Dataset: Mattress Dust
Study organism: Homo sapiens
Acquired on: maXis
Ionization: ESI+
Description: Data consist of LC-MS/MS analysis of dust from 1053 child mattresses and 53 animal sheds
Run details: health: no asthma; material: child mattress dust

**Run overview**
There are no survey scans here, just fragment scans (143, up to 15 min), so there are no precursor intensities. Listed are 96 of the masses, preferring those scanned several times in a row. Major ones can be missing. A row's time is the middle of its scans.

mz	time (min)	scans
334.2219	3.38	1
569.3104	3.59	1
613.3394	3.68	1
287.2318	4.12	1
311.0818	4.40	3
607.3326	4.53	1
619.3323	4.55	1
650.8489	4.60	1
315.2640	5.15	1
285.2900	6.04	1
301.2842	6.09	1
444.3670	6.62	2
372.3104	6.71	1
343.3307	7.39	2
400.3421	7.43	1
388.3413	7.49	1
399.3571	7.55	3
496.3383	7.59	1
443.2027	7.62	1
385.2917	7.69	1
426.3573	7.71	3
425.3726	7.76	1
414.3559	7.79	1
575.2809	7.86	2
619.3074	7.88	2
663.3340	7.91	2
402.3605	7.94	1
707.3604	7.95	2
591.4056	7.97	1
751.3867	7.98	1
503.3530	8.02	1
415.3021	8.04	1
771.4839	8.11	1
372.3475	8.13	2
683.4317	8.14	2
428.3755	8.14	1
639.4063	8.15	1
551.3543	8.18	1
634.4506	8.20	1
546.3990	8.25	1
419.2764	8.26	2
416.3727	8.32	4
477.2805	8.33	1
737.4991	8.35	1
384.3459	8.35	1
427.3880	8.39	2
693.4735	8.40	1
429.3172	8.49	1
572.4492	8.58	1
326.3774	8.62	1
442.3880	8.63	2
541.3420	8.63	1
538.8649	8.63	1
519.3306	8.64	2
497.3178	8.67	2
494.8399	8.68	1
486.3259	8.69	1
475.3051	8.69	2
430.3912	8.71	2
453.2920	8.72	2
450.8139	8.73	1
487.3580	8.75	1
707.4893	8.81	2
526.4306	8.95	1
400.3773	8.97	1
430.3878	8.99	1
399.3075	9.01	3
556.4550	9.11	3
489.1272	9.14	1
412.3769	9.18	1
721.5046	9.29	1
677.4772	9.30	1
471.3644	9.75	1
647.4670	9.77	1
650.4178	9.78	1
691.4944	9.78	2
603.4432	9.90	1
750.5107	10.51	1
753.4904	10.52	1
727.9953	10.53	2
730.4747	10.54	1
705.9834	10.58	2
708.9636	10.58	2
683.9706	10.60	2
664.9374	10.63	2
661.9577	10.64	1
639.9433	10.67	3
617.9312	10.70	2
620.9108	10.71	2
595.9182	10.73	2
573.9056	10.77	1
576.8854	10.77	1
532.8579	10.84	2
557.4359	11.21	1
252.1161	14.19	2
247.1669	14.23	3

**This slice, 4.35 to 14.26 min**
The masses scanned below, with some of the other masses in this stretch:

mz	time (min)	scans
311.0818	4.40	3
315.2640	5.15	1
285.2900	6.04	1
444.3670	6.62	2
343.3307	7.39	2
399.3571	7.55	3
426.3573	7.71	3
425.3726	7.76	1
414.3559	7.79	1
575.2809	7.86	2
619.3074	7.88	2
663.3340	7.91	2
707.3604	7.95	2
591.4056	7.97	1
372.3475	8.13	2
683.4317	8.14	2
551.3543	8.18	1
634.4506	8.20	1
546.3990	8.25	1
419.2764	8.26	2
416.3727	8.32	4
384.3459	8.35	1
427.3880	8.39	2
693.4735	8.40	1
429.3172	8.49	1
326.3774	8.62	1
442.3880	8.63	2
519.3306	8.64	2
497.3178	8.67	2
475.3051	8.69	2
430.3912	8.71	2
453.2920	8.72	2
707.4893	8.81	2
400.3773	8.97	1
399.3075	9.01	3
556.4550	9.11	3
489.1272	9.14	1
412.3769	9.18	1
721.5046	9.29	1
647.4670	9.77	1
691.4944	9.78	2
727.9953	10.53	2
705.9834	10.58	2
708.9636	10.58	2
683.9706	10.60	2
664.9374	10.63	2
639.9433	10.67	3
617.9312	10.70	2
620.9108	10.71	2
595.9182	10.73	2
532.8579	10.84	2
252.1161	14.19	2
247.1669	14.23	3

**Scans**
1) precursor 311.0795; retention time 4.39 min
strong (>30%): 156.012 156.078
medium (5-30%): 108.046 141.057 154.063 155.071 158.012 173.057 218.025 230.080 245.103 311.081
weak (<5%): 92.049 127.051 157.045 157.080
Likely Sulfadimethoxine, COc1cc(NS(=O)(=O)c2ccc(N)cc2)nc(OC)n1 (C12H14N4O4S, [M+H]+). (p = 0.78). Class: Benzene and substituted derivatives.
Assigned peaks:
  92.049 C6H6N+ (piece *c1ccc(N)cc1)
  108.046 C6H6NO+
  155.071 C8H11O3+
  156.012 C6H6NO2S+ (piece *S(=O)(=O)c1ccc(N)cc1)
  173.057 C6H9N2O4+
  245.103 C12H13N4O2+ loss of H2O2S
  311.081 precursor
Structure candidates for C12H14N4O4S [M+H]+, most likely first:
  0.78 Sulfadimethoxine, COc1cc(NS(=O)(=O)c2ccc(N)cc2)nc(OC)n1
  0.09 sulphamoprine, COc1cc(OC)nc(NS(=O)(=O)c2ccc(N)cc2)n1
  0.05 Sulfadoxine, COc1ncnc(NS(=O)(=O)c2ccc(N)cc2)c1OC
  0.08 something else

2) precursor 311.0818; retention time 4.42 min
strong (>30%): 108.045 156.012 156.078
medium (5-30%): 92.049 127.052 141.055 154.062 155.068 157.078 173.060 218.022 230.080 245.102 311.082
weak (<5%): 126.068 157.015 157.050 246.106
Likely Sulfadimethoxine, COc1cc(NS(=O)(=O)c2ccc(N)cc2)nc(OC)n1 (C12H14N4O4S, [M+H]+). (p = 0.78). Class: Benzene and substituted derivatives.
Assigned peaks:
  92.049 C6H6N+ (piece *c1ccc(N)cc1)
  108.045 C6H6NO+
  127.052 C5H7N2O2+
  141.055 C7H9O3+
  156.012 C6H6NO2S+ (piece *S(=O)(=O)c1ccc(N)cc1)
  218.022 C6H8N3O4S+ (piece *S(=O)(=O)Nc1cc(OC)nc(OC)n1)
  245.102 C12H13N4O2+ loss of H2O2S
  311.082 precursor
Structure candidates for C12H14N4O4S [M+H]+, most likely first:
  0.78 Sulfadimethoxine, COc1cc(NS(=O)(=O)c2ccc(N)cc2)nc(OC)n1
  0.09 sulphamoprine, COc1cc(OC)nc(NS(=O)(=O)c2ccc(N)cc2)n1
  0.05 Sulfadoxine, COc1ncnc(NS(=O)(=O)c2ccc(N)cc2)c1OC
  0.08 something else

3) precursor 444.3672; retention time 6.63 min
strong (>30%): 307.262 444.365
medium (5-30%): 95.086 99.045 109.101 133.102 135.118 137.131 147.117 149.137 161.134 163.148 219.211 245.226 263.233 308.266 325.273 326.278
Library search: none. No formula scored well. Low-mass fragments fit 135.118 C10H15+.

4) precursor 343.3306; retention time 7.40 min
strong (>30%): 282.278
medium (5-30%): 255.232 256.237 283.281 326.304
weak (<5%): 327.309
Likely formula C20H42N2O2 ([M+H]+, ion C20H43N2O2+). (p = 0.99).
Assigned peaks:
  255.232 C16H31O2+ loss of C4H12N2
  282.278 C18H36NO+ loss of C2H7NO
  326.304 C20H40NO2+ loss of NH3

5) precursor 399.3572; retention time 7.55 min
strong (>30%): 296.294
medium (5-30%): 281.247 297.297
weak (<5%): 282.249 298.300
[M+H]+ of C23H46N2O3; probably pendecamaine, CCCCCCCCCCCCCCCC(=O)NCCC[N+](C)(C)CC(=O)[O-] or a near isomer. (p = 0.79). Class: Carboxylic acids and derivatives.
Assigned peaks:
  281.247 C18H33O2+
  296.294 C19H38NO+

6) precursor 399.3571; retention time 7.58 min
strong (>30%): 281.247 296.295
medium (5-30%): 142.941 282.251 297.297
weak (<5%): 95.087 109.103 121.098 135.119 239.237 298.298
[M+H]+ of C23H46N2O3; probably pendecamaine, CCCCCCCCCCCCCCCC(=O)NCCC[N+](C)(C)CC(=O)[O-] or a near isomer. (p = 0.77). Class: Carboxylic acids and derivatives.
Assigned peaks:
  239.237 C16H31O+
  281.247 C18H33O2+
  296.295 C19H38NO+

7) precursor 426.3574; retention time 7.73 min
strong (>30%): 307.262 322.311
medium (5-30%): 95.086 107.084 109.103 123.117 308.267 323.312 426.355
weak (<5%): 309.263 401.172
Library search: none. Ranked ion formulas (unconfirmed): C25H48NO4+ 0.62. If right, neutral C25H47NO4, [M+H]+. Assuming C25H48NO4+: fragments: 322.311 C21H40NO+, 307.262 C20H35O2+, 123.117 C9H15+, 107.084 C8H11+, 95.086 C7H11+.

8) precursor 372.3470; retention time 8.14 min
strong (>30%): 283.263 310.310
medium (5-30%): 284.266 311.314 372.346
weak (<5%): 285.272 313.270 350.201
Likely formula C22H45NO3 ([M+H]+, ion C22H46NO3+). (p = 0.82).
Assigned peaks:
  283.263 C18H35O2+ loss of C4H11NO
  310.310 C20H40NO+ loss of C2H6O2
  372.346 precursor
Structure candidates for C22H46NO3 [M]+, most likely first:
  0.11 2-hexadecanoyloxyethyl-(2-hydroxyethyl)-dimethylazanium, CCCCCCCCCCCCCCCC(=O)OCC[N+](C)(C)CCO
  0.89 something else

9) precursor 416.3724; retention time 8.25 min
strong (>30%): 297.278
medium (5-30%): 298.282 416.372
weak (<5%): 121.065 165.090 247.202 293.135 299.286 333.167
Best ion formula, uncertain: C24H50NO4+. (p = 0.75).
Assigned peaks:
  297.278 C19H37O2+
  416.372 precursor
Structure candidates for C24H50NO4 [M]+, most likely first:
  0.11 CCCCCCCCCCCCCCCCC(=O)OCC[N+](C)(CCO)CCO (in silico)
  0.89 something else

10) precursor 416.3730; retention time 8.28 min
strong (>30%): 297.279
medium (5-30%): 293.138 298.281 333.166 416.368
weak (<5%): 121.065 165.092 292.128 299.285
Best ion formula, uncertain: C24H50NO4+. (p = 0.75).
Assigned peaks:
  297.279 C19H37O2+
  416.368 precursor
Structure candidates for C24H50NO4 [M]+, most likely first:
  0.11 CCCCCCCCCCCCCCCCC(=O)OCC[N+](C)(CCO)CCO (in silico)
  0.89 something else

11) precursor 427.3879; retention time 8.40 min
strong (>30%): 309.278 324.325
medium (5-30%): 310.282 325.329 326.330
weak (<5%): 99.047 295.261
Tentatively carboxymethyl-dimethyl-[3-(octadecanoylamino)propyl]azanium, CCCCCCCCCCCCCCCCCC(=O)NCCC[N+](C)(C)CC(=O)[O-] or a related isomer (C25H50N2O3, [M+H]+). (p = 0.64).
Assigned peaks:
  309.278 C20H37O2+
  324.325 C21H42NO+

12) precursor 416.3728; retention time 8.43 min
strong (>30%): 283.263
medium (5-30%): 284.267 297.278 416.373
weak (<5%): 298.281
Best ion formula, uncertain: C24H50NO4+. (p = 0.71).
Assigned peaks:
  283.263 C18H35O2+
  297.278 C19H37O2+
  416.373 precursor

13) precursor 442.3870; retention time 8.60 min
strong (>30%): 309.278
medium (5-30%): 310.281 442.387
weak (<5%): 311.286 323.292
Best ion formula, uncertain: C26H52NO4+. This scan alone may not settle the call. (p = 0.84).
Assigned peaks:
  309.278 C20H37O2+
  442.387 precursor

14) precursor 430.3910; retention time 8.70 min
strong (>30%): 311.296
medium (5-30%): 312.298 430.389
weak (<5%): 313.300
Tentatively bis(2-hydroxyethyl)-methyl-(2-octadecanoyloxyethyl)azanium, CCCCCCCCCCCCCCCCCC(=O)OCC[N+](C)(CCO)CCO or a related isomer (C25H52NO4, [M]+). (p = 0.62).
Assigned peaks:
  311.296 C20H39O2+
  430.389 precursor

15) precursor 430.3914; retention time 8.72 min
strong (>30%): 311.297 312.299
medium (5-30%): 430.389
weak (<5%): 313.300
Tentatively bis(2-hydroxyethyl)-methyl-(2-octadecanoyloxyethyl)azanium, CCCCCCCCCCCCCCCCCC(=O)OCC[N+](C)(CCO)CCO or a related isomer (C25H52NO4, [M]+). (p = 0.62).
Assigned peaks:
  311.297 C20H39O2+
  430.389 precursor

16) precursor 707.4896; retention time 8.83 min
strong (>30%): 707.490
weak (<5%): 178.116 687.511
The ion is C35H72NaO12+. Another ion of the same compound would help confirm this.

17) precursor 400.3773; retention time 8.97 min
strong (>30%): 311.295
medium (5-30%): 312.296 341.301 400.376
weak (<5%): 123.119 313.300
Tentatively 2-hydroxyethyl-dimethyl-(2-octadecanoyloxyethyl)azanium, CCCCCCCCCCCCCCCCCC(=O)OCC[N+](C)(C)CCO or a related isomer (C24H50NO3, [M]+). (p = 0.59).
Assigned peaks:
  311.295 C20H39O2+ loss of C4H11NO
  400.376 precursor

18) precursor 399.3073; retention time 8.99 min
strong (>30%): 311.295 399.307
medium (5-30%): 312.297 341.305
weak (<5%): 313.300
Tentatively 2-[2-[2-(2-tridecan-7-yloxyethoxy)ethoxy]ethoxy]ethanol, CCCCCCC(CCCCCC)OCCOCCOCCOCCO or a related isomer (C21H44O5, [M+Na]+). Another ion of the same compound would help confirm this. (p = 0.51).
Assigned peaks:
  311.295 C20H39O2+
  341.305 C21H41O3+
  399.307 precursor

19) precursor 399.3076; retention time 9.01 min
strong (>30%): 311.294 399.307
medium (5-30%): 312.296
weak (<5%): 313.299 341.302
Tentatively 2-[2-[2-(2-tridecan-7-yloxyethoxy)ethoxy]ethoxy]ethanol, CCCCCCC(CCCCCC)OCCOCCOCCOCCO or a related isomer (C21H44O5, [M+Na]+). (p = 0.52). Class: Organooxygen compounds. Another ion of the same compound would help confirm this.
Assigned peaks:
  311.294 C20H39O2+
  341.302 C21H41O3+
  399.307 precursor

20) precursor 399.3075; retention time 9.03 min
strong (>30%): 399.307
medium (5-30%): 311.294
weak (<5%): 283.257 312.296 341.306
Tentatively 2-[2-[2-(2-tridecan-7-yloxyethoxy)ethoxy]ethoxy]ethanol, CCCCCCC(CCCCCC)OCCOCCOCCOCCO or a related isomer (C21H44O5, [M+Na]+). (p = 0.51). Class: Organooxygen compounds. Another ion of the same compound would help confirm this.
Assigned peaks:
  311.294 C20H39O2+
  399.307 precursor

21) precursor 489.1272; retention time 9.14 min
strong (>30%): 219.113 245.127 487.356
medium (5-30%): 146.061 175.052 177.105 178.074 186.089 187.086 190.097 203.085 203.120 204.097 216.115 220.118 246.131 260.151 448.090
The ion is C21H22ClN6O6+.

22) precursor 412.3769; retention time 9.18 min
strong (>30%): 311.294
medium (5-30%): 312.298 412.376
Best ion formula, uncertain: C25H50NO3+. (p = 0.74).
Assigned peaks:
  311.294 C20H39O2+
  412.376 precursor
Structure candidates for C25H50NO3 [M]+, most likely first:
  0.24 2-(4-methylmorpholin-4-ium-4-yl)ethyl octadecanoate, CCCCCCCCCCCCCCCCCC(=O)OCC[N+]1(C)CCOCC1
  0.76 something else

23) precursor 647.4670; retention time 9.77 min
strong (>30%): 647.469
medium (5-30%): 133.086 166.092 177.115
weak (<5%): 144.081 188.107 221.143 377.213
Best ion formula, uncertain: C33H68NaO10+. This scan alone may not settle the call.

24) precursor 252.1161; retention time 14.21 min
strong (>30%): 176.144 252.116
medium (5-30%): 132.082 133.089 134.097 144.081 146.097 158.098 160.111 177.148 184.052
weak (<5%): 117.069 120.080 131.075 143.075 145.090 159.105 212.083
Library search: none. Ranked ion formulas (unconfirmed): C12H18N3OS+ 0.38.

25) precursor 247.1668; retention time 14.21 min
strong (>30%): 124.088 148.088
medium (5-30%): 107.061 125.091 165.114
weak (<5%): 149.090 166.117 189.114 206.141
Best ion formula, uncertain: C12H19N6+. (p = 0.74).
Assigned peaks:
  107.061 C6H7N2+
  124.088 C6H10N3+
  148.088 C8H10N3+ loss of C4H9N3
  165.114 C8H13N4+ loss of C4H6N2
  189.114 C10H13N4+ loss of C2H6N2

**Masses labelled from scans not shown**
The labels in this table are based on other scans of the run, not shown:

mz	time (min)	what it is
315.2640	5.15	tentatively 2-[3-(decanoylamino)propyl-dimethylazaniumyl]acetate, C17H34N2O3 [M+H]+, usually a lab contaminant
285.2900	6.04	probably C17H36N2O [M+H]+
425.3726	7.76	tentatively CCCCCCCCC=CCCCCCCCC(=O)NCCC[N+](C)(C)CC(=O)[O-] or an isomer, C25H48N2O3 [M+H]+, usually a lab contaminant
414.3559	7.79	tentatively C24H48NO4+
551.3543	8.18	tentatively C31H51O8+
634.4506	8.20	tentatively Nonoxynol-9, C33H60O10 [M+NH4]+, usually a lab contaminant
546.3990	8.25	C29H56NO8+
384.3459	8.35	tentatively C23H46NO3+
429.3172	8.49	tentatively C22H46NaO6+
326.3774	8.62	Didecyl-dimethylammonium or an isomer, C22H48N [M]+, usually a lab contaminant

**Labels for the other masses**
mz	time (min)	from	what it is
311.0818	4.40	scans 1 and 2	likely Sulfadimethoxine, C12H14N4O4S [M+H]+, often an added standard
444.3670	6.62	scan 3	unlabelled
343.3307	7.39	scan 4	probably C20H42N2O2 [M+H]+
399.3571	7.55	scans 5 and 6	likely pendecamaine or an isomer, C23H46N2O3 [M+H]+, usually a lab contaminant
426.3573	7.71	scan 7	unlabelled
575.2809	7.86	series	probably an ethoxylated polymer, in a series with steps of C2H4O
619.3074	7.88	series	probably an ethoxylated polymer, in a series with steps of C2H4O
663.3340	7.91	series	probably an ethoxylated polymer, in a series with steps of C2H4O
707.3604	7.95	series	probably an ethoxylated polymer, in a series with steps of C2H4O
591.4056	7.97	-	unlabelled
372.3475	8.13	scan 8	probably C22H45NO3 [M+H]+
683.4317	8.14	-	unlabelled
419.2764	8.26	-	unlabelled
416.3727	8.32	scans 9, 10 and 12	tentatively C24H50NO4+
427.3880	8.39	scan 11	tentatively carboxymethyl-dimethyl-[3-(octadecanoylamino)propyl]azanium or an isomer, C25H50N2O3 [M+H]+, usually a lab contaminant
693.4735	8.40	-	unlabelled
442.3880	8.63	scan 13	tentatively C26H52NO4+
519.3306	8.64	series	probably an ethoxylated polymer, in a series with steps of C2H4O
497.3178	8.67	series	probably an ethoxylated polymer, in a series with steps of C2H4O
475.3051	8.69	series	probably an ethoxylated polymer, in a series with steps of C2H4O
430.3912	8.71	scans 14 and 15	tentatively bis(2-hydroxyethyl)-methyl-(2-octadecanoyloxyethyl)azanium or an isomer, C25H52NO4 [M]+, usually a lab contaminant
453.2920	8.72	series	probably an ethoxylated polymer, in a series with steps of C2H4O
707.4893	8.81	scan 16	probably C35H72NaO12+
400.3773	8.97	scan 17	tentatively 2-hydroxyethyl-dimethyl-(2-octadecanoyloxyethyl)azanium or an isomer, C24H50NO3 [M]+, usually a lab contaminant
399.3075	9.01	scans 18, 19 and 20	tentatively 2-[2-[2-(2-tridecan-7-yloxyethoxy)ethoxy]ethoxy]ethanol or an isomer, C21H44O5 [M+Na]+, usually a lab contaminant
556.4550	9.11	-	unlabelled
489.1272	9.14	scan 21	probably C21H22ClN6O6+
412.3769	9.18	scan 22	tentatively C25H50NO3+
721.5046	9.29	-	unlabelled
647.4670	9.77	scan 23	tentatively C33H68NaO10+
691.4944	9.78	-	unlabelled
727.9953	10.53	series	probably an ethoxylated polymer, in a series with steps of C2H4O
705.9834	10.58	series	probably an ethoxylated polymer, in a series with steps of C2H4O
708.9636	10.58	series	probably an ethoxylated polymer, in a series with steps of C2H4O
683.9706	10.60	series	probably an ethoxylated polymer, in a series with steps of C2H4O
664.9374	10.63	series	probably an ethoxylated polymer, in a series with steps of C2H4O
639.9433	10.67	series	probably an ethoxylated polymer, in a series with steps of C2H4O
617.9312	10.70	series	probably an ethoxylated polymer, in a series with steps of C2H4O
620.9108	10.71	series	probably an ethoxylated polymer, in a series with steps of C2H4O
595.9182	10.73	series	probably an ethoxylated polymer, in a series with steps of C2H4O
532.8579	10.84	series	probably an ethoxylated polymer, in a series with steps of C2H4O
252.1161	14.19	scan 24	unlabelled
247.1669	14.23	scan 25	tentatively C12H19N6+